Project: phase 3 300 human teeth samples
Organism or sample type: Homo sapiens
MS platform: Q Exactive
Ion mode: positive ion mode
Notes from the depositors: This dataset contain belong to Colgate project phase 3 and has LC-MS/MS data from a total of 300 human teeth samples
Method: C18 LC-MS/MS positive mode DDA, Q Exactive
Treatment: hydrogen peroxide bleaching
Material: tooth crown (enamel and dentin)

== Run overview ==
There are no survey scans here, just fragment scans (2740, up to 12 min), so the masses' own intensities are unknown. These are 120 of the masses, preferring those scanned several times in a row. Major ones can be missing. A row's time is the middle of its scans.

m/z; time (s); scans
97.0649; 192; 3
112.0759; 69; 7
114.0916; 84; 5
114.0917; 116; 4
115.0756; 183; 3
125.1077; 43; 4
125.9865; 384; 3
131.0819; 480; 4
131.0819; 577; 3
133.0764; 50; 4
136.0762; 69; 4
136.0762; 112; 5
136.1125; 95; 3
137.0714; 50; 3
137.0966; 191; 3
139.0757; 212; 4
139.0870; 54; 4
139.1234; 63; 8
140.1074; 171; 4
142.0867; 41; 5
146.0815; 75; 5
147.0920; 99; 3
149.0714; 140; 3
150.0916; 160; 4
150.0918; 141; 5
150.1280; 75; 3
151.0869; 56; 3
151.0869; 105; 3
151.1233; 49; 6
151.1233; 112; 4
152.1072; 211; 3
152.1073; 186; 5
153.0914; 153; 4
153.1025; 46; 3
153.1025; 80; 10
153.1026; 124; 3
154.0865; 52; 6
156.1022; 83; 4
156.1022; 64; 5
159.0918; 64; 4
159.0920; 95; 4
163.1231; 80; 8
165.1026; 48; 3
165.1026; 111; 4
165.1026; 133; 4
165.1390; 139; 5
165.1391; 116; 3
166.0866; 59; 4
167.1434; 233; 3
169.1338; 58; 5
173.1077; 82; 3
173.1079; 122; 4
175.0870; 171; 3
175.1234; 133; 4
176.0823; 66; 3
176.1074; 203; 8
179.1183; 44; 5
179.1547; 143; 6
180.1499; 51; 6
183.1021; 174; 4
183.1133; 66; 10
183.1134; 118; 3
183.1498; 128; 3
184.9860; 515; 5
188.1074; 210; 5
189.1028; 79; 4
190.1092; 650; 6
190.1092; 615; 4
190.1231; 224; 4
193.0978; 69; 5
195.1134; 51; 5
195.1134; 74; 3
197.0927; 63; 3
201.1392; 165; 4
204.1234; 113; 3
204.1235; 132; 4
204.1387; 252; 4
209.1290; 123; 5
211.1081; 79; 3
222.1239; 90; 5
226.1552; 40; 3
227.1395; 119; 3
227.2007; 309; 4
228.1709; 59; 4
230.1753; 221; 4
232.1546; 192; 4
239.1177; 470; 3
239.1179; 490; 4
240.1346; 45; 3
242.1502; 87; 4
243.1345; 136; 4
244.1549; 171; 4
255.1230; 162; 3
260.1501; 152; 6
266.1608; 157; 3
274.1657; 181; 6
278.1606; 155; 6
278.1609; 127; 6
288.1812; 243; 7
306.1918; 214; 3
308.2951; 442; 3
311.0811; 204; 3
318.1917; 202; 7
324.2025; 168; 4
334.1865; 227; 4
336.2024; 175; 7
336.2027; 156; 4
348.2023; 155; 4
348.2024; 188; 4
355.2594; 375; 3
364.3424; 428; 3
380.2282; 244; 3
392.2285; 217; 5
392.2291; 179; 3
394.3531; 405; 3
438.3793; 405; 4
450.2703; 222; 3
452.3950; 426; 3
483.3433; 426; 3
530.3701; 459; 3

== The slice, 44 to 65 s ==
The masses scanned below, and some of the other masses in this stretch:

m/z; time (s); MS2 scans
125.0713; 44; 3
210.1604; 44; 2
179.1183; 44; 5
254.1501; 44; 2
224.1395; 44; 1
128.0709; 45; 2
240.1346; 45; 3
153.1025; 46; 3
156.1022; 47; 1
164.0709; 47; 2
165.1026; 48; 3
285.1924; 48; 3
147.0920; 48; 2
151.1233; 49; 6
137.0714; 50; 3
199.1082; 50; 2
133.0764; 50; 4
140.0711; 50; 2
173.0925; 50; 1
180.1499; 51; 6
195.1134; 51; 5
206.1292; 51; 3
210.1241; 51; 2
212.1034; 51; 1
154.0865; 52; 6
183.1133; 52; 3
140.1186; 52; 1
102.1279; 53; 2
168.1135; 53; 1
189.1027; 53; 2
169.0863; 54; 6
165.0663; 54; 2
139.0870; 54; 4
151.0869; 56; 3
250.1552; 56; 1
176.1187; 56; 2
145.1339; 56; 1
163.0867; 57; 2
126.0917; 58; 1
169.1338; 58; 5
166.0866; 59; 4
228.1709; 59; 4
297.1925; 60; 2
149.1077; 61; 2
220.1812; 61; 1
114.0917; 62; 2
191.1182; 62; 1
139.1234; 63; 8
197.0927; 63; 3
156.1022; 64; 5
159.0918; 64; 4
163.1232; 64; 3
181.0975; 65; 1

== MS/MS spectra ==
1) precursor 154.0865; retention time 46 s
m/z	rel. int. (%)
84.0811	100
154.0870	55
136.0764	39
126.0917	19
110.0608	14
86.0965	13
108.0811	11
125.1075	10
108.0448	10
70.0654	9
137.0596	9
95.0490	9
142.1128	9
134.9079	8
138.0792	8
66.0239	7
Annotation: The ion is C8H12NO2+. Estimated probability 1.00.
Peak assignments:
70.0654 C4H8N+
84.0811 C5H10N+
95.0490 C6H7O+
108.0448 C6H6NO+
108.0811 C7H10N+
110.0608 C6H8NO+
126.0917 C7H12NO+
136.0764 C8H10NO+
137.0596 C8H9O2+
154.0870 C8H12NO2+ (precursor)

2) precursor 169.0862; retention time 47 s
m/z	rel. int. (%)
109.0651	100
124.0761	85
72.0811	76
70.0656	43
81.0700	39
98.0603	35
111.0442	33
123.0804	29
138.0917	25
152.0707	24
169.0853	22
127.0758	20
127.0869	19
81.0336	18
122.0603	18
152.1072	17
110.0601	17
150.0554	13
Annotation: Mass differences fit C2H2O to 127.0758, CH2O2 to 123.0804, C2H4O2 to 109.0651. Fragments with one fitting formula: 127.0869 C6H11N2O+, 127.0758 C7H11O2+, 124.0761 C7H10NO+, 123.0804 C8H11O+, 122.0603 C7H8NO+, 111.0442 C6H7O2+, 110.0601 C6H8NO+, 109.0651 C7H9O+, 98.0603 C5H8NO+, 81.0700 C6H9+, 81.0336 C5H5O+. No formula scored well. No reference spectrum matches.

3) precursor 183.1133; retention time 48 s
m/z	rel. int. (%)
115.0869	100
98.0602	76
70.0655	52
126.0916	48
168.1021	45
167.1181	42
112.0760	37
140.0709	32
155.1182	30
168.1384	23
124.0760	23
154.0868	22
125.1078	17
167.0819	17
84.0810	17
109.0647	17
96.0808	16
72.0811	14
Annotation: Best ion formula, uncertain: C9H15N2O2+. Estimated probability 0.76.
Peak assignments:
70.0655 C4H8N+
72.0811 C4H10N+
84.0810 C5H10N+
96.0808 C6H10N+
98.0602 C5H8NO+
109.0647 C7H9O+
112.0760 C6H10NO+
115.0869 C5H11N2O+
124.0760 C7H10NO+
125.1078 C7H13N2+
126.0916 C7H12NO+
140.0709 C7H10NO2+
154.0868 C8H12NO2+
155.1182 C8H15N2O+
167.0819 C8H11N2O2+

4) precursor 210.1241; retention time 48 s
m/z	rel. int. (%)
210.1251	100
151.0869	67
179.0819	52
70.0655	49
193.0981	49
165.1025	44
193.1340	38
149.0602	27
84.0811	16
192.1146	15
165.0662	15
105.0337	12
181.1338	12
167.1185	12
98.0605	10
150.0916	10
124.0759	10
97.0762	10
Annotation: The ion is C10H16N3O2+. Estimated probability 0.99.
Peak assignments:
70.0655 C4H8N+
84.0811 C5H10N+
97.0762 C5H9N2+
98.0605 C5H8NO+
105.0337 C7H5O+
124.0759 C7H10NO+
149.0602 C9H9O2+
150.0916 C9H12NO+
151.0869 C8H11N2O+
165.0662 C8H9N2O2+
165.1025 C9H13N2O+
167.1185 C9H15N2O+
179.0819 C9H11N2O2+
192.1146 C10H14N3O+
193.0981 C10H13N2O2+
210.1251 C10H16N3O2+ (precursor)

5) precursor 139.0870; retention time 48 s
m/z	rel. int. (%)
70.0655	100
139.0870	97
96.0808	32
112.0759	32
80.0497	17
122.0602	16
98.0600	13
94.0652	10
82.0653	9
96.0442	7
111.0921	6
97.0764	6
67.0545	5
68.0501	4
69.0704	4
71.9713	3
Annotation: The ion is C7H11N2O+. Estimated probability 0.98.
Peak assignments:
67.0545 C5H7+
68.0501 C4H6N+
70.0655 C4H8N+
80.0497 C5H6N+
82.0653 C5H8N+
94.0652 C6H8N+
96.0442 C5H6NO+
96.0808 C6H10N+
97.0764 C5H9N2+
98.0600 C5H8NO+
111.0921 C6H11N2+
112.0759 C6H10NO+
122.0602 C7H8NO+
139.0870 C7H11N2O+ (precursor)

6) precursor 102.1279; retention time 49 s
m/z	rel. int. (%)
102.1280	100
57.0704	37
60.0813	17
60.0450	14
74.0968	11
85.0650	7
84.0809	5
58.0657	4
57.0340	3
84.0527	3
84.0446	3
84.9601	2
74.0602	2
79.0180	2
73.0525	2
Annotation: [M+H]+ of C6H15N; best candidate, uncertain: Triethylamine, CCN(CC)CC. Estimated probability 0.64. Likely class: Organonitrogen compounds.
Peak assignments:
57.0704 C4H9+
58.0657 C3H8N+
60.0813 C3H10N+
74.0968 C4H12N+
102.1280 C6H16N+ (precursor)
Structure candidates for C6H15N [M+H]+, most likely first:
Triethylamine, CCN(CC)CC (0.64)
N,N-dimethylbutylamine, CCCCN(C)C (0.03)
not listed (0.33)

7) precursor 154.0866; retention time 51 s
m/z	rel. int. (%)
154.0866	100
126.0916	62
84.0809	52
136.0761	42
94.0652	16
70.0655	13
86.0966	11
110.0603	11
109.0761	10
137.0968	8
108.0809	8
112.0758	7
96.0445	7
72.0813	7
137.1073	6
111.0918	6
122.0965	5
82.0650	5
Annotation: The ion is C8H12NO2+. Estimated probability 1.00.
Peak assignments:
70.0655 C4H8N+
72.0813 C4H10N+
82.0650 C5H8N+
84.0809 C5H10N+
94.0652 C6H8N+
96.0445 C5H6NO+
108.0809 C7H10N+
110.0603 C6H8NO+
112.0758 C6H10NO+
126.0916 C7H12NO+
136.0761 C8H10NO+
154.0866 C8H12NO2+ (precursor)

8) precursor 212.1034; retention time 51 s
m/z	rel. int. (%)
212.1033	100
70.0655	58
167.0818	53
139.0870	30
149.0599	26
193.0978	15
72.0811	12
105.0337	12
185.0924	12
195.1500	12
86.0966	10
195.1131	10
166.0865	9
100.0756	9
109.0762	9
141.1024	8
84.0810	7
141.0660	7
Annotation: Ion C9H14N3O3+, likely [M+H]+ of C9H13N3O3; structure open. Estimated probability 0.84.
Peak assignments:
70.0655 C4H8N+
72.0811 C4H10N+
84.0810 C5H10N+
86.0966 C5H12N+
100.0756 C5H10NO+
105.0337 C7H5O+
109.0762 C6H9N2+
139.0870 C7H11N2O+
141.0660 C6H9N2O2+
141.1024 C7H13N2O+
167.0818 C8H11N2O2+
185.0924 C8H13N2O3+
212.1033 C9H14N3O3+ (precursor)

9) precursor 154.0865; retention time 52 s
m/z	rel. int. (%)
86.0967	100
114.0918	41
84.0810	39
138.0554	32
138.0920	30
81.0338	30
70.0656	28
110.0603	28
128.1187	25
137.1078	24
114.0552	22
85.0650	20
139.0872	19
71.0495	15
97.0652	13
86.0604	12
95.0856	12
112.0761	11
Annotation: The ion is C8H12NO2+. Estimated probability 0.92.
Peak assignments:
70.0656 C4H8N+
71.0495 C4H7O+
81.0338 C5H5O+
84.0810 C5H10N+
85.0650 C5H9O+
86.0604 C4H8NO+
95.0856 C7H11+
97.0652 C6H9O+
110.0603 C6H8NO+
112.0761 C6H10NO+
114.0552 C5H8NO2+
138.0554 C7H8NO2+

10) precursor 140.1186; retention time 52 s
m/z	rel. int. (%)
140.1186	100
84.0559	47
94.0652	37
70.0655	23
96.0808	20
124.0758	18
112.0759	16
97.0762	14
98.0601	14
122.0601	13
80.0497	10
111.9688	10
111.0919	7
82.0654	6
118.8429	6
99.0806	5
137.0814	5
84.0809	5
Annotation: Ion C7H14N3+, likely [M+H]+ of C7H13N3; structure open. Estimated probability 0.86.
Peak assignments:
70.0655 C4H8N+
80.0497 C5H6N+
82.0654 C5H8N+
84.0559 C3H6N3+
84.0809 C5H10N+
94.0652 C6H8N+
96.0808 C6H10N+
97.0762 C5H9N2+
111.0919 C6H11N2+
140.1186 C7H14N3+ (precursor)

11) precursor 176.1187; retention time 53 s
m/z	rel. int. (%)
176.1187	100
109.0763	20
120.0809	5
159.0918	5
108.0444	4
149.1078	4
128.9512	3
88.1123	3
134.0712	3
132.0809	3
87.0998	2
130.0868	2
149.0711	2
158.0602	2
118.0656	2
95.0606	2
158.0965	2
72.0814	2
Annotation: The ion is C10H14N3+. Estimated probability 0.98.
Peak assignments:
72.0814 C4H10N+
95.0606 C5H7N2+
109.0763 C6H9N2+
118.0656 C8H8N+
120.0809 C8H10N+
132.0809 C9H10N+
134.0712 C7H8N3+
149.1078 C9H13N2+
159.0918 C10H11N2+
176.1187 C10H14N3+ (precursor)

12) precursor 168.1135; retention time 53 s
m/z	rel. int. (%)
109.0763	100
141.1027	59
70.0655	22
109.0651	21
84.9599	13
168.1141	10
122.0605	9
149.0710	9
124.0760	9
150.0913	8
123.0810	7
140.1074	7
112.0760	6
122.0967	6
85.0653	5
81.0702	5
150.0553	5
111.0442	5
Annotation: The ion is C8H14N3O+. Estimated probability 1.00.
Peak assignments:
70.0655 C4H8N+
81.0702 C6H9+
85.0653 C5H9O+
109.0651 C7H9O+
109.0763 C6H9N2+
112.0760 C6H10NO+
122.0605 C7H8NO+
124.0760 C7H10NO+
141.1027 C7H13N2O+
168.1141 C8H14N3O+ (precursor)

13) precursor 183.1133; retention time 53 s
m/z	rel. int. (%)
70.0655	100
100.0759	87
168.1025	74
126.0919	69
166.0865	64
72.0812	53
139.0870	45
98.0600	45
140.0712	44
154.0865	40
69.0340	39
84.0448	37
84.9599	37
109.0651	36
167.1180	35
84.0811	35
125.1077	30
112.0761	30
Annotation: Best ion formula, uncertain: C9H15N2O2+. Estimated probability 0.52.
Peak assignments:
69.0340 C4H5O+
70.0655 C4H8N+
72.0812 C4H10N+
84.0448 C4H6NO+
84.0811 C5H10N+
98.0600 C5H8NO+
100.0759 C5H10NO+
109.0651 C7H9O+
112.0761 C6H10NO+
125.1077 C7H13N2+
126.0919 C7H12NO+
139.0870 C7H11N2O+
140.0712 C7H10NO2+
154.0865 C8H12NO2+
166.0865 C9H12NO2+

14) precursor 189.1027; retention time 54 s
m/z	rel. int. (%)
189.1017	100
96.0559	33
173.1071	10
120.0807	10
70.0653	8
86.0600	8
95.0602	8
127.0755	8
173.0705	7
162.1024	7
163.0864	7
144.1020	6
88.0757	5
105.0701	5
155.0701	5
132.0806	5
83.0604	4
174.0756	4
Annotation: The ion is C11H13N2O+. A better scan would help confirm this.

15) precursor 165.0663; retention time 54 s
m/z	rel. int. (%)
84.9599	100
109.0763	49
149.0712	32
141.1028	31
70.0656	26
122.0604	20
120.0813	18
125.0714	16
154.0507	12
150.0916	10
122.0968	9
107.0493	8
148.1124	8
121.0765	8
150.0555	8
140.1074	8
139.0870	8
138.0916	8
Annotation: The ion is C8H9N2O2+. A better scan would help confirm this. Some main peaks are unassigned, so the spectrum may be mixed.

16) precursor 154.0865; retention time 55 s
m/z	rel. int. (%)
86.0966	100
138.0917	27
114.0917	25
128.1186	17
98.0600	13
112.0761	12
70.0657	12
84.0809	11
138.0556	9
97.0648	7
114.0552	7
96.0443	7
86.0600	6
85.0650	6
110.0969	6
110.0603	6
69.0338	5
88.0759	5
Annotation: The ion is C8H12NO2+. Estimated probability 0.96.
Peak assignments:
69.0338 C4H5O+
70.0657 C4H8N+
84.0809 C5H10N+
85.0650 C5H9O+
86.0600 C4H8NO+
88.0759 C4H10NO+
96.0443 C5H6NO+
97.0648 C6H9O+
98.0600 C5H8NO+
110.0603 C6H8NO+
110.0969 C7H12N+
112.0761 C6H10NO+
114.0552 C5H8NO2+
138.0556 C7H8NO2+

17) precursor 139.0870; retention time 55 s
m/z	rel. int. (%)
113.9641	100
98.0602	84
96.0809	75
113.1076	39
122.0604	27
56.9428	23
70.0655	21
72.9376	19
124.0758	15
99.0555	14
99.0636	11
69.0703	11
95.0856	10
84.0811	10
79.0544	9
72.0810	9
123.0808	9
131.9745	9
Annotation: Best ion formula, uncertain: C7H11N2O+. Estimated probability 0.54.
Peak assignments:
69.0703 C5H9+
70.0655 C4H8N+
72.0810 C4H10N+
79.0544 C6H7+
84.0811 C5H10N+
96.0809 C6H10N+
98.0602 C5H8NO+
99.0555 C4H7N2O+
122.0604 C7H8NO+

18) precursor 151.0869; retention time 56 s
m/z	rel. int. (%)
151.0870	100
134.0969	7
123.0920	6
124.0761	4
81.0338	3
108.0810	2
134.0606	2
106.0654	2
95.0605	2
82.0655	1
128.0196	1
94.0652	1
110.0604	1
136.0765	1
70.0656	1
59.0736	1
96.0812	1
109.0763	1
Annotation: The ion is C8H11N2O+. Possibly formed in the source. Estimated probability 1.00.
Peak assignments:
70.0656 C4H8N+
81.0338 C5H5O+
82.0655 C5H8N+
94.0652 C6H8N+
95.0605 C5H7N2+
96.0812 C6H10N+
106.0654 C7H8N+
108.0810 C7H10N+
109.0763 C6H9N2+
110.0604 C6H8NO+
123.0920 C7H11N2+
124.0761 C7H10NO+
134.0606 C8H8NO+
151.0870 C8H11N2O+ (precursor)

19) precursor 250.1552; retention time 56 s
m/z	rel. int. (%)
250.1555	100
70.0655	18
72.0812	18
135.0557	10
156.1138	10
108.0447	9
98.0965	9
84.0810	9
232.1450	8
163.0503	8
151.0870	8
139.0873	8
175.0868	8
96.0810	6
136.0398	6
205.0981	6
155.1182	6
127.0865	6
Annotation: Best ion formula, uncertain: C13H20N3O2+. Estimated probability 0.65.
Peak assignments:
70.0655 C4H8N+
72.0812 C4H10N+
84.0810 C5H10N+
96.0810 C6H10N+
98.0965 C6H12N+
108.0447 C6H6NO+
127.0865 C6H11N2O+
135.0557 C7H7N2O+
136.0398 C7H6NO2+
139.0873 C7H11N2O+
151.0870 C8H11N2O+
155.1182 C8H15N2O+
156.1138 C7H14N3O+
163.0503 C8H7N2O2+
175.0868 C10H11N2O+
205.0981 C11H13N2O2+
232.1450 C13H18N3O+
250.1555 C13H20N3O2+ (precursor)

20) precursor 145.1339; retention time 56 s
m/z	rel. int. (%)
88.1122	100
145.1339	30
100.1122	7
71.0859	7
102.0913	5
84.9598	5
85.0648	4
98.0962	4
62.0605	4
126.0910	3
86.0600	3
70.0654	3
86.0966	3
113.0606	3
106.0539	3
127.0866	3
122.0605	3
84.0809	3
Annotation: Ion C7H17N2O+, likely [M+H]+ of C7H16N2O; structure open. Estimated probability 0.96. Likely class: Carboxylic acids and derivatives.
Peak assignments:
71.0859 C5H11+
85.0648 C5H9O+
88.1122 C5H14N+
98.0962 C6H12N+
100.1122 C6H14N+
102.0913 C5H12NO+
145.1339 C7H17N2O+ (precursor)

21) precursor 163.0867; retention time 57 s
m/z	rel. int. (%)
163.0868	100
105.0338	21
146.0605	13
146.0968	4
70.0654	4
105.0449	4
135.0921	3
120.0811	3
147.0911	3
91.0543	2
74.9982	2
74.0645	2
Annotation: The ion is C9H11N2O+. Estimated probability 1.00.
Peak assignments:
70.0654 C4H8N+
91.0543 C7H7+
105.0338 C7H5O+
105.0449 C6H5N2+
120.0811 C8H10N+
135.0921 C8H11N2+
146.0605 C9H8NO+
163.0868 C9H11N2O+ (precursor)

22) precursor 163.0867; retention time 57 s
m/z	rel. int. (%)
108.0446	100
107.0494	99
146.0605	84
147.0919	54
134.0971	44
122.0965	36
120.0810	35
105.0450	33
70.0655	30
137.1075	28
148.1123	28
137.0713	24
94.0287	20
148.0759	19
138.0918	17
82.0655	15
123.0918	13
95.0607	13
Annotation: The ion is C9H11N2O+. Estimated probability 0.95.
Peak assignments:
70.0655 C4H8N+
82.0655 C5H8N+
94.0287 C5H4NO+
95.0607 C5H7N2+
105.0450 C6H5N2+
107.0494 C7H7O+
108.0446 C6H6NO+
120.0810 C8H10N+
137.0713 C7H9N2O+
146.0605 C9H8NO+

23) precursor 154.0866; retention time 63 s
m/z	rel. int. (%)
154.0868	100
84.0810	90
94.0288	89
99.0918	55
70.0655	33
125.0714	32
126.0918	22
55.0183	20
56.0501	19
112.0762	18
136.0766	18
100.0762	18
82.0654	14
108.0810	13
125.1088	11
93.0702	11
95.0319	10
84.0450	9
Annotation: The ion is C8H12NO2+. Estimated probability 0.99.
Peak assignments:
55.0183 C3H3O+
56.0501 C3H6N+
70.0655 C4H8N+
82.0654 C5H8N+
84.0450 C4H6NO+
84.0810 C5H10N+
93.0702 C7H9+
94.0288 C5H4NO+
100.0762 C5H10NO+
108.0810 C7H10N+
112.0762 C6H10NO+
126.0918 C7H12NO+
136.0766 C8H10NO+
154.0868 C8H12NO2+ (precursor)

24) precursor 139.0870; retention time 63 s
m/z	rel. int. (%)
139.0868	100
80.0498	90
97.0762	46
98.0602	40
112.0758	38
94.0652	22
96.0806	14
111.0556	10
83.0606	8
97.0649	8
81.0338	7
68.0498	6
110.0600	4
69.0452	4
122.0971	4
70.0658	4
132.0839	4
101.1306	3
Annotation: The ion is C7H11N2O+. Estimated probability 1.00.
Peak assignments:
68.0498 C4H6N+
69.0452 C3H5N2+
70.0658 C4H8N+
80.0498 C5H6N+
81.0338 C5H5O+
83.0606 C4H7N2+
94.0652 C6H8N+
96.0806 C6H10N+
97.0649 C6H9O+
97.0762 C5H9N2+
98.0602 C5H8NO+
110.0600 C6H8NO+
111.0556 C5H7N2O+
112.0758 C6H10NO+
139.0868 C7H11N2O+ (precursor)

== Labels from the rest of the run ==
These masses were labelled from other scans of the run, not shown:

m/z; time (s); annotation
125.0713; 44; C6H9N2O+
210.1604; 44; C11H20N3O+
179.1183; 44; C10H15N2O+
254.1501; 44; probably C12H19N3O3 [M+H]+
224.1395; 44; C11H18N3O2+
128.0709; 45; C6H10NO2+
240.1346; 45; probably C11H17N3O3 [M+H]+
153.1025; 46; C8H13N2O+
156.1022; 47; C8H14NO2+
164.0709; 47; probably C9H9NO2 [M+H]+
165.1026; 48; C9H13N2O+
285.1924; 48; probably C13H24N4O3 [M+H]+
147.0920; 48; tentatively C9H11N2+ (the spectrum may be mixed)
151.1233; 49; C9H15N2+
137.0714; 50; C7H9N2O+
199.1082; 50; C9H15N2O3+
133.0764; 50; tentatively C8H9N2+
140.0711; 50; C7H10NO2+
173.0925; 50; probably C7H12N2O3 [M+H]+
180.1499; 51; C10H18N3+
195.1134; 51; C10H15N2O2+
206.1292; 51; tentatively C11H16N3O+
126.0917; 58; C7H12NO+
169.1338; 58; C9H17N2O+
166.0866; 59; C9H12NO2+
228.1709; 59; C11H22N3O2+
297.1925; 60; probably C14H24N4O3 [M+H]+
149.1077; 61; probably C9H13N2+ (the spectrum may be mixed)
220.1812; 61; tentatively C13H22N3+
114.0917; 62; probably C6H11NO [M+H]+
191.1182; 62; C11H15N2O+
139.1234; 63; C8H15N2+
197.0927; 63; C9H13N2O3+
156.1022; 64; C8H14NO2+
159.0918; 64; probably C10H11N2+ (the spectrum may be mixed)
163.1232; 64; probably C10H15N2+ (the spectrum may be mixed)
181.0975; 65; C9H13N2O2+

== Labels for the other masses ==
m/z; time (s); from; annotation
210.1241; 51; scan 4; C10H16N3O2+
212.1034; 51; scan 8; probably C9H13N3O3 [M+H]+
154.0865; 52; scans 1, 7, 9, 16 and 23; C8H12NO2+
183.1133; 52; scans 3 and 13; tentatively C9H15N2O2+
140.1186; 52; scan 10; probably C7H13N3 [M+H]+
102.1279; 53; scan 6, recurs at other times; tentatively Triethylamine, C6H15N [M+H]+, usually a lab contaminant (perhaps background, or a peak's tail)
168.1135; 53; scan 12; C8H14N3O+
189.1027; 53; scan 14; probably C11H13N2O+
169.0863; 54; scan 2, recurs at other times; unknown (perhaps background, or a peak's tail)
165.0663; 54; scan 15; probably C8H9N2O2+ (the spectrum may be mixed)
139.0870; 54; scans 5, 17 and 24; C7H11N2O+
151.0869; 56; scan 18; C8H11N2O+
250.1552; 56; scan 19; tentatively C13H20N3O2+
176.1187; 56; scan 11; C10H14N3+
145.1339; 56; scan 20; probably C7H16N2O [M+H]+
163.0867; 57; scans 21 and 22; C9H11N2O+